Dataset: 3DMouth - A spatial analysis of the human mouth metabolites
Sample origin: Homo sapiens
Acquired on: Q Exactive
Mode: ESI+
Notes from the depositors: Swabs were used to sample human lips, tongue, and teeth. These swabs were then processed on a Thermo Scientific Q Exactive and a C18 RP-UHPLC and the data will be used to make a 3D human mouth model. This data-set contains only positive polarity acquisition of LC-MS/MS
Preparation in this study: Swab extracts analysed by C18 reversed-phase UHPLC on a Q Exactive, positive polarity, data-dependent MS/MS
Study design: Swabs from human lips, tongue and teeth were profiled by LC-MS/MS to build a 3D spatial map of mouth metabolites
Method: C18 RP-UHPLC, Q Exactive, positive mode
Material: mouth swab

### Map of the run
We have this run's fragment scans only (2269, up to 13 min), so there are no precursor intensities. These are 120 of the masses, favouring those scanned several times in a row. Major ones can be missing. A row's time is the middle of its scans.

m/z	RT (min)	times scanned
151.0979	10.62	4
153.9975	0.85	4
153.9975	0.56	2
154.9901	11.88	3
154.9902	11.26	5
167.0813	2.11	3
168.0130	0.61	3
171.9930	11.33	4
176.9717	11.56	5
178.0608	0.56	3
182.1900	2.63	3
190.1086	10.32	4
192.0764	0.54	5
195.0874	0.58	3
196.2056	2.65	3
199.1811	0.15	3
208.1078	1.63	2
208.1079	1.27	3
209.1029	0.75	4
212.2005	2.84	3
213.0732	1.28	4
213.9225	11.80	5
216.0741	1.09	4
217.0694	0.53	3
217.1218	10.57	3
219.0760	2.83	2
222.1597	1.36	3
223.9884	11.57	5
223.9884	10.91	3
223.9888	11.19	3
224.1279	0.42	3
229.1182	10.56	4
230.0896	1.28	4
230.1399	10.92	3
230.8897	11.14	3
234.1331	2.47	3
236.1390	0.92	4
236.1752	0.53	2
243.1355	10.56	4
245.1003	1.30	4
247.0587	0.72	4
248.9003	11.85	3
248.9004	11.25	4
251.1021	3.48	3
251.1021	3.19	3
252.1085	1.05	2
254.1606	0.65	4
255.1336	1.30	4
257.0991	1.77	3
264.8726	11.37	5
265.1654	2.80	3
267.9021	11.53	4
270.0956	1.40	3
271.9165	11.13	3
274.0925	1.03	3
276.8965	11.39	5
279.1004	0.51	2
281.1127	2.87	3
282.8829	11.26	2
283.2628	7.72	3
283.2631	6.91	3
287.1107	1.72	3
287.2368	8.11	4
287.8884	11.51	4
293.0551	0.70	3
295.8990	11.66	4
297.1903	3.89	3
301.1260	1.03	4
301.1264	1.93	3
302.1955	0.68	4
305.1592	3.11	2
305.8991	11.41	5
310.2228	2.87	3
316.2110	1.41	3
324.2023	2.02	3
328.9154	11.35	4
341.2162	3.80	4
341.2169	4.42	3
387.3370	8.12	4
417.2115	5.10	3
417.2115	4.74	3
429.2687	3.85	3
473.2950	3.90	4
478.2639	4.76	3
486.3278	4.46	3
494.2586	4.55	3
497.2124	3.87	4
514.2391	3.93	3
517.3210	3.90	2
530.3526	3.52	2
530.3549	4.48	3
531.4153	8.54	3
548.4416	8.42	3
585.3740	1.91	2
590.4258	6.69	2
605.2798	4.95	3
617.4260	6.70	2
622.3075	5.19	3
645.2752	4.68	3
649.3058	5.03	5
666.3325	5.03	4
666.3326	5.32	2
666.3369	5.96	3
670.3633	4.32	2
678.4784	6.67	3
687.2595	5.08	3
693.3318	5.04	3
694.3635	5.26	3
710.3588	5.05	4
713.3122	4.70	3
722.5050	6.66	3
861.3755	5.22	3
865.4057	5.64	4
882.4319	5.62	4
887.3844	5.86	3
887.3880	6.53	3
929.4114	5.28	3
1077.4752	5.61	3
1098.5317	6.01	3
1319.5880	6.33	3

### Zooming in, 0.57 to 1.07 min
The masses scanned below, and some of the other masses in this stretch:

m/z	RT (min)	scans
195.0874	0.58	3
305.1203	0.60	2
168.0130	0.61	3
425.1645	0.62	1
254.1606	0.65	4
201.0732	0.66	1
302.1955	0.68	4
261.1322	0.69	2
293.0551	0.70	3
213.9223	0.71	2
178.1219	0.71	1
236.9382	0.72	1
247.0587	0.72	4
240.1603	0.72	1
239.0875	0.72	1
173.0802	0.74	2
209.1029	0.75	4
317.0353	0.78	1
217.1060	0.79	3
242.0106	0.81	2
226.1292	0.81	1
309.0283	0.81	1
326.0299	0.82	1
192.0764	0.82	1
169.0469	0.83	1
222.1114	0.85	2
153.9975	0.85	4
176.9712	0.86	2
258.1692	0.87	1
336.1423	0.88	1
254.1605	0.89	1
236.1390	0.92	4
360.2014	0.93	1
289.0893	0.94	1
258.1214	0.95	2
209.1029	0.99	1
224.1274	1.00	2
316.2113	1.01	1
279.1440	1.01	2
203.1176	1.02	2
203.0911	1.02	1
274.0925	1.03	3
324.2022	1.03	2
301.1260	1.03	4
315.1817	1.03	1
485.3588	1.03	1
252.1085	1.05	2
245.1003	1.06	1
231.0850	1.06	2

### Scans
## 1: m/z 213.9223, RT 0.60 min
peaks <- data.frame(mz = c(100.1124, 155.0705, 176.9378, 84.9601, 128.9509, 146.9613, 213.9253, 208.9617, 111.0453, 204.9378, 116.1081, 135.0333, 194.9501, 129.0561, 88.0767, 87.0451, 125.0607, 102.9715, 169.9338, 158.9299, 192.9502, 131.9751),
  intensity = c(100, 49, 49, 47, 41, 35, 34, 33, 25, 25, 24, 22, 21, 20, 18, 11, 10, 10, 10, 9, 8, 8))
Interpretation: Probably not a sample metabolite as such: iron adduct ion, FeC5H3N2O2Cl+. A better scan would help confirm this. Confidence 0.80.

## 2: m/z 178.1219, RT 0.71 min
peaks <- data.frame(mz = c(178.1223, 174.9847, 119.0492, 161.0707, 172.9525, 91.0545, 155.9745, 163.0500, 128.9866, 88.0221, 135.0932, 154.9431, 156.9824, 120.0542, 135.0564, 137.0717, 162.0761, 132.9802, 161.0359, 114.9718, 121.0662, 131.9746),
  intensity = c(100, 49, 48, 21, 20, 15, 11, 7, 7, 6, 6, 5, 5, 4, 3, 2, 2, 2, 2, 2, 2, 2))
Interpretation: The ion is C11H16NO+. A better scan would help confirm this.

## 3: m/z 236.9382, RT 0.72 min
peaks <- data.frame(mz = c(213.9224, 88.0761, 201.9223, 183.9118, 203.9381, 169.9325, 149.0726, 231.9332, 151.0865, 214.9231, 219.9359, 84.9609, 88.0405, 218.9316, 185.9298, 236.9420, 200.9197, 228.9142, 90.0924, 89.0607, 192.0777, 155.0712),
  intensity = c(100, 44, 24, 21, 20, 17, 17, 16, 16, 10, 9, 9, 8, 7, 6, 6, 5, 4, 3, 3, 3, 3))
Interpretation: Likely inorganic or metal-containing ion. Confidence 0.80.

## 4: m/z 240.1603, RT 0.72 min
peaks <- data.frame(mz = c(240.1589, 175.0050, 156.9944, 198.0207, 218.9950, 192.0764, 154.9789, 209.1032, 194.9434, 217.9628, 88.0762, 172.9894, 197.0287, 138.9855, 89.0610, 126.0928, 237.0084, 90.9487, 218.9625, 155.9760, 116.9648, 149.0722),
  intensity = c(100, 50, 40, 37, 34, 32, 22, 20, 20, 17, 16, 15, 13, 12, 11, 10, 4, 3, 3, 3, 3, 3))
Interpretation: Best ion formula, uncertain: C13H22NO3+. Another ion of the same compound would help confirm this. Some main peaks are unassigned, so the spectrum may be mixed.

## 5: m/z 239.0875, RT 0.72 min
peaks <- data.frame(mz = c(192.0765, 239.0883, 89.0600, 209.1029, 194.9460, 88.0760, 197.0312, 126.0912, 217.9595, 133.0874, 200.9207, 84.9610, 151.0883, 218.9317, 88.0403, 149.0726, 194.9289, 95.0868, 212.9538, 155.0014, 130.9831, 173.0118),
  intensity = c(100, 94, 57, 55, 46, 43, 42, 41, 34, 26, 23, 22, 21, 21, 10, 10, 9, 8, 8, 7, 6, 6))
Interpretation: Best ion formula, uncertain: C10H16NaO5+. Another ion of the same compound would help confirm this. Some main peaks are unassigned, so the spectrum may be mixed.

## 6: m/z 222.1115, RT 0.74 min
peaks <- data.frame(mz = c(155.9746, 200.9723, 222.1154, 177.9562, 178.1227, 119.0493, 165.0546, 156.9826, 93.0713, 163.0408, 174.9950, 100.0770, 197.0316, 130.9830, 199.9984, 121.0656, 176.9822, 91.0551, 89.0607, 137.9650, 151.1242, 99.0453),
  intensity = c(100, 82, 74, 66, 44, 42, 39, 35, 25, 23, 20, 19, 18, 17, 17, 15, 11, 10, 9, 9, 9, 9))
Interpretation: The ion is C12H16NO3+. A better scan would help confirm this. Some main peaks are unassigned, so the spectrum may be mixed.

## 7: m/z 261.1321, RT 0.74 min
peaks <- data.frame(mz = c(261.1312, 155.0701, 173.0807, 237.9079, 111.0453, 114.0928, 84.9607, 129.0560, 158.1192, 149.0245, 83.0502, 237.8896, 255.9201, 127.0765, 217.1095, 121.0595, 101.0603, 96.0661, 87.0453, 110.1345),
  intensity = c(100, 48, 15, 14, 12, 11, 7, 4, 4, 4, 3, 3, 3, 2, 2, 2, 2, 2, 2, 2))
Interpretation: Probably not a sample metabolite as such: magnesium adduct ion, MgC12H19N3O2+. Confidence 0.65.

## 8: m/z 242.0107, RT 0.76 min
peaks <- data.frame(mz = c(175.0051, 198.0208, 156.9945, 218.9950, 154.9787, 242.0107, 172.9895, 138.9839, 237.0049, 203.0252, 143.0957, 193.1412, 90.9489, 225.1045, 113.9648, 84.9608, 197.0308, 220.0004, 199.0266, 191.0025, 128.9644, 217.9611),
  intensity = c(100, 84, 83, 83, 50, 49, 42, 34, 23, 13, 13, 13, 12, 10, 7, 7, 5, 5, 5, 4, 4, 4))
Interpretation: Probably not a sample metabolite as such: iron adduct ion, FeC8H12NO4+. Confidence 0.91.

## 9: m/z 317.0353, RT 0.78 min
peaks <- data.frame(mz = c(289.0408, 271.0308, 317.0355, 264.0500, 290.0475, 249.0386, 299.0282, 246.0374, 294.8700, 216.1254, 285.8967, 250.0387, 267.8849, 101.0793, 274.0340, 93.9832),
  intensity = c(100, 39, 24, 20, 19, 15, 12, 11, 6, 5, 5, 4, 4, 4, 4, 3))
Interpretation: Mass differences fit CO to 289.0408, CH2O2 to 271.0308. Formula candidates: C12H10N2NaO7+, score 0.36. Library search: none.

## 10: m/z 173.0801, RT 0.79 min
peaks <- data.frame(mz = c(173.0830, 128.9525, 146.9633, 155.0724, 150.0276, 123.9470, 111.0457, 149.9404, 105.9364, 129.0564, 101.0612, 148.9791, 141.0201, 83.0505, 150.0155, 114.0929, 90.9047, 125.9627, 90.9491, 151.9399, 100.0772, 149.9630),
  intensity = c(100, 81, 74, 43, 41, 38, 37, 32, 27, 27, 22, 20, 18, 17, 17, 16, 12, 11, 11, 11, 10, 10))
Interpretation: The ion is C8H13O4+. A better scan would help confirm this. Some main peaks are unassigned, so the spectrum may be mixed.

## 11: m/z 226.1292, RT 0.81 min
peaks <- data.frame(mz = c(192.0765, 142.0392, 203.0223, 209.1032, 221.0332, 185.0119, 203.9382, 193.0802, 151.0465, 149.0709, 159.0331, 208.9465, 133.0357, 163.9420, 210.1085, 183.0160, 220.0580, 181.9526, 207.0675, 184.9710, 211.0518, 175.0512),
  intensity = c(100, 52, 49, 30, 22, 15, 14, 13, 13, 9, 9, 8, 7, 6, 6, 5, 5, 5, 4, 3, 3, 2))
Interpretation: Best ion formula, uncertain: C9H16N5O2+. Some main peaks are unassigned, so the spectrum may be mixed.

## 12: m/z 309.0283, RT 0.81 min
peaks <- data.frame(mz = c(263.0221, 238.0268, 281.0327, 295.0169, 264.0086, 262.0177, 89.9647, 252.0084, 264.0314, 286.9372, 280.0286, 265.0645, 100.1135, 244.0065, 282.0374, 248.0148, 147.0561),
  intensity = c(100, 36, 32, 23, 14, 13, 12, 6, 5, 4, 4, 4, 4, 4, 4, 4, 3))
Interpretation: Mass differences fit CO to 281.0327, CH3NO to 264.0086, CH2O2 to 263.0221. Formula candidates: C11H9N4O5S+, score 0.46. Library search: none.

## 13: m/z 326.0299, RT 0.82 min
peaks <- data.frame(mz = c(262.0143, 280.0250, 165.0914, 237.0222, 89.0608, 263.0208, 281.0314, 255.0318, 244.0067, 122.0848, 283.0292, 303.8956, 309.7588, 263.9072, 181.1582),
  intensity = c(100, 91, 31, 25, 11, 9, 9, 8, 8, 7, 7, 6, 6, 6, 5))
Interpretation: Mass differences fit CH2O2 to 280.0250, CH2O2 + H2O to 262.0143. By mass alone: 89.0608 C4H9O2+. Formula candidates: C11H13NNaO7S+, score 0.32. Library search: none.

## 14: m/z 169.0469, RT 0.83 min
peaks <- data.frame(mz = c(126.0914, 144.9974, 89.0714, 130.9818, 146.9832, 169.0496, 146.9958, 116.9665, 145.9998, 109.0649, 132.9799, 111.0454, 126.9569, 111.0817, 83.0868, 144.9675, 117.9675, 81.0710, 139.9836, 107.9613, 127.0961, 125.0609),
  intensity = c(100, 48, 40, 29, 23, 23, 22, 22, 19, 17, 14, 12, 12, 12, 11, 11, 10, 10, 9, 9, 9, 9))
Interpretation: Best ion formula, uncertain: C6H10NaO4+. A better scan would help confirm this. Some main peaks are unassigned, so the spectrum may be mixed.

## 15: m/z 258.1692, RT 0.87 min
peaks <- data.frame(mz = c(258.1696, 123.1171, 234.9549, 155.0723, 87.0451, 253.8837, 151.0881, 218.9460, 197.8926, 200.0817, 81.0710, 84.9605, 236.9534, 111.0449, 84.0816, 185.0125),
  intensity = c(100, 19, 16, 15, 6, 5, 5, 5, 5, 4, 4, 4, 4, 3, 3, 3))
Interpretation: Best ion formula, uncertain: C13H24NO4+.

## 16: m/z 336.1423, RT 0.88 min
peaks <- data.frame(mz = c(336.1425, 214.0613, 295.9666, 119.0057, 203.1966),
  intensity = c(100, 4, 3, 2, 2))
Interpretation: Best ion formula, uncertain: C16H19N5NaO2+. Another ion of the same compound would help confirm this.

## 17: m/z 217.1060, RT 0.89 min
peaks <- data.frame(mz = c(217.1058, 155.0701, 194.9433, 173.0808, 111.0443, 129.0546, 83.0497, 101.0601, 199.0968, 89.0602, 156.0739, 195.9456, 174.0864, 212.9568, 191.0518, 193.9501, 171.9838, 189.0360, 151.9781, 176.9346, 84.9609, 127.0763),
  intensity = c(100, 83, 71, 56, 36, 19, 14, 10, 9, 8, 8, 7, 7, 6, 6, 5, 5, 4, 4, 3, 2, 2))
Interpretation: Tentatively Lactone G (AA-DEG), O=C1CCCCC(=O)OCCOCCO1 (C10H16O5, [M+H]+). A better scan would help confirm this. Confidence 0.56.
Peak formulas, by exact mass: 83.0497: C5H7O+ loss of C5H10O4; 89.0602: C4H9O2+ loss of C6H8O3; 101.0601: C5H9O2+ loss of C5H8O3; 111.0443: C6H7O2+ loss of C4H10O3; 129.0546: C6H9O3+ loss of C4H8O2; 173.0808: C8H13O4+ loss of C2H4O; 199.0968: C10H15O4+ loss of H2O; 217.1058: C10H17O5+ precursor
Chance of each structure for C10H16O5 [M+H]+: 0.56 Lactone G (AA-DEG), O=C1CCCCC(=O)OCCOCCO1; 0.44 not listed

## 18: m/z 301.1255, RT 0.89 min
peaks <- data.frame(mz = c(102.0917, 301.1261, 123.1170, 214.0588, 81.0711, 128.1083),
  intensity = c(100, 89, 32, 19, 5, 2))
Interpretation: Best ion formula, uncertain: C13H18N4NaO3+. Another ion of the same compound would help confirm this. Confidence 0.77.
Peak formulas, by exact mass: 81.0711: C6H9+; 102.0917: C5H12NO+ loss of C8H6N3NaO2; 123.1170: C9H15+ loss of C4H3N4NaO3; 214.0588: C9H9N3NaO2+ loss of C4H9NO; 301.1261: C13H18N4NaO3+ precursor

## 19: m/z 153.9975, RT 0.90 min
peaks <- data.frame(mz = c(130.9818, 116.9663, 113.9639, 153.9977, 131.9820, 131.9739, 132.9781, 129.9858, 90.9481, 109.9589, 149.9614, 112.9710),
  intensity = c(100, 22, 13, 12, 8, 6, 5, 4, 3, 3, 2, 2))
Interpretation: Likely inorganic or metal-containing ion. Confidence 0.80.

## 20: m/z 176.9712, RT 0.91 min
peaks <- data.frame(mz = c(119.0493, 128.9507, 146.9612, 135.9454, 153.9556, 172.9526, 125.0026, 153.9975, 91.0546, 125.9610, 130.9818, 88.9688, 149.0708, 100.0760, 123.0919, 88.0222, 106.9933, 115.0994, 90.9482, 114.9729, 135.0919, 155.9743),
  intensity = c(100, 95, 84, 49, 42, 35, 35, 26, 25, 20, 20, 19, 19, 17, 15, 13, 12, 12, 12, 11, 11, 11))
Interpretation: Probably not a sample metabolite as such: iron adduct ion, FeC3H7NO4+. Confidence 0.94.

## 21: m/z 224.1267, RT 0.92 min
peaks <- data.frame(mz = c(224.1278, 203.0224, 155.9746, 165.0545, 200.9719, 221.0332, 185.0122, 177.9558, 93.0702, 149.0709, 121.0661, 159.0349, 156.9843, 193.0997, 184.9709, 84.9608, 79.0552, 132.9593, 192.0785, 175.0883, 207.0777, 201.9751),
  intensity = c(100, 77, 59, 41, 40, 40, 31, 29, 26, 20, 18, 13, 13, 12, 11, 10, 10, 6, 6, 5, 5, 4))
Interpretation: Best ion formula, uncertain: C12H18NO3+. A better scan would help confirm this. Some main peaks are unassigned, so the spectrum may be mixed.

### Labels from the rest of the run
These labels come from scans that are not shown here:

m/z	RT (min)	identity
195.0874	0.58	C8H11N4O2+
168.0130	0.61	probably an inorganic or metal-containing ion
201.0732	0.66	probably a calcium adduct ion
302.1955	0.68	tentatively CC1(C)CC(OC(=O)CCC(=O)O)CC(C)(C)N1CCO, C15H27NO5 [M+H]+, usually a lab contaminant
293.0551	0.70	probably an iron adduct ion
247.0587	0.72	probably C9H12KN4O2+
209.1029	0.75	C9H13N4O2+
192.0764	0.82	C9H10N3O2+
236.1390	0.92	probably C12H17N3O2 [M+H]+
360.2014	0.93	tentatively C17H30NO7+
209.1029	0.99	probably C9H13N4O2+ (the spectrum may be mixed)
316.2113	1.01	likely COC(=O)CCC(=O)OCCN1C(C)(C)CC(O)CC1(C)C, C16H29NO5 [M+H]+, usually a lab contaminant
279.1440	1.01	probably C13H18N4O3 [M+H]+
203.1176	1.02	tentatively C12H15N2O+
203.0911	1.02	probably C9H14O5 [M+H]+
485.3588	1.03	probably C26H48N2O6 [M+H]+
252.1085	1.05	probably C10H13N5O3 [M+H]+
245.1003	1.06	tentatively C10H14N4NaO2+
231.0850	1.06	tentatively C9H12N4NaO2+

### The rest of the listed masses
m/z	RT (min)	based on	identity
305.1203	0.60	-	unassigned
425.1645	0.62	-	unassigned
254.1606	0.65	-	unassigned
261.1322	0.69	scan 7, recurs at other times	probably a magnesium adduct ion (perhaps background, or a peak's tail)
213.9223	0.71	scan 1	probably an iron adduct ion
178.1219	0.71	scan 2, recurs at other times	probably C11H16NO+ (perhaps background, or a peak's tail)
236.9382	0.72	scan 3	probably an inorganic or metal-containing ion
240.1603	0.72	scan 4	tentatively C13H22NO3+ (the spectrum may be mixed)
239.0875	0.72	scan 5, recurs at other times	tentatively C10H16NaO5+ (the spectrum may be mixed) (perhaps background, or a peak's tail)
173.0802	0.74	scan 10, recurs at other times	probably C8H13O4+ (the spectrum may be mixed) (perhaps background, or a peak's tail)
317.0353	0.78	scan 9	unassigned
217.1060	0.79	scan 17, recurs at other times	tentatively Lactone G (AA-DEG), C10H16O5 [M+H]+, usually a lab contaminant (perhaps background, or a peak's tail)
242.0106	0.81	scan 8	probably an iron adduct ion
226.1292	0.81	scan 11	tentatively C9H16N5O2+ (the spectrum may be mixed)
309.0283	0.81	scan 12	unassigned
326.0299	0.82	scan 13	unassigned
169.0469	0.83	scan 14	tentatively C6H10NaO4+ (the spectrum may be mixed)
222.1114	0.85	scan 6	probably C12H16NO3+ (the spectrum may be mixed)
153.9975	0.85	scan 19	probably an inorganic or metal-containing ion
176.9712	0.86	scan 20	probably an iron adduct ion
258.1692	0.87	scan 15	tentatively C13H24NO4+
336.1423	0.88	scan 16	tentatively C16H19N5NaO2+
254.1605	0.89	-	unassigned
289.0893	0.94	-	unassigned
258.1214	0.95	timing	probably [M+Na]+ of the molecule that gives 236.1390 (C12H17N3O2)
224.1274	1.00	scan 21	tentatively C12H18NO3+ (the spectrum may be mixed)
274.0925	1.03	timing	probably [M+Na]+ of the molecule that gives 252.1085 (C10H13N5O3)
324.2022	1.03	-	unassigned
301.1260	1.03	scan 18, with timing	probably [M+Na]+ of the molecule that gives 279.1440 (C13H18N4O3)
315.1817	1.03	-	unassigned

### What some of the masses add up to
- At 0.92 min, 2 masses probably come from one molecule, C12H17N3O2: 236.1390 [M+H]+ and 258.1214 [M+Na]+.
- At 1.01 min, 2 masses probably come from one molecule, C13H18N4O3: 279.1440 [M+H]+ and 301.1260 [M+Na]+.
- At 1.05 min, 2 masses probably come from one molecule, C10H13N5O3: 252.1085 [M+H]+ and 274.0925 [M+Na]+.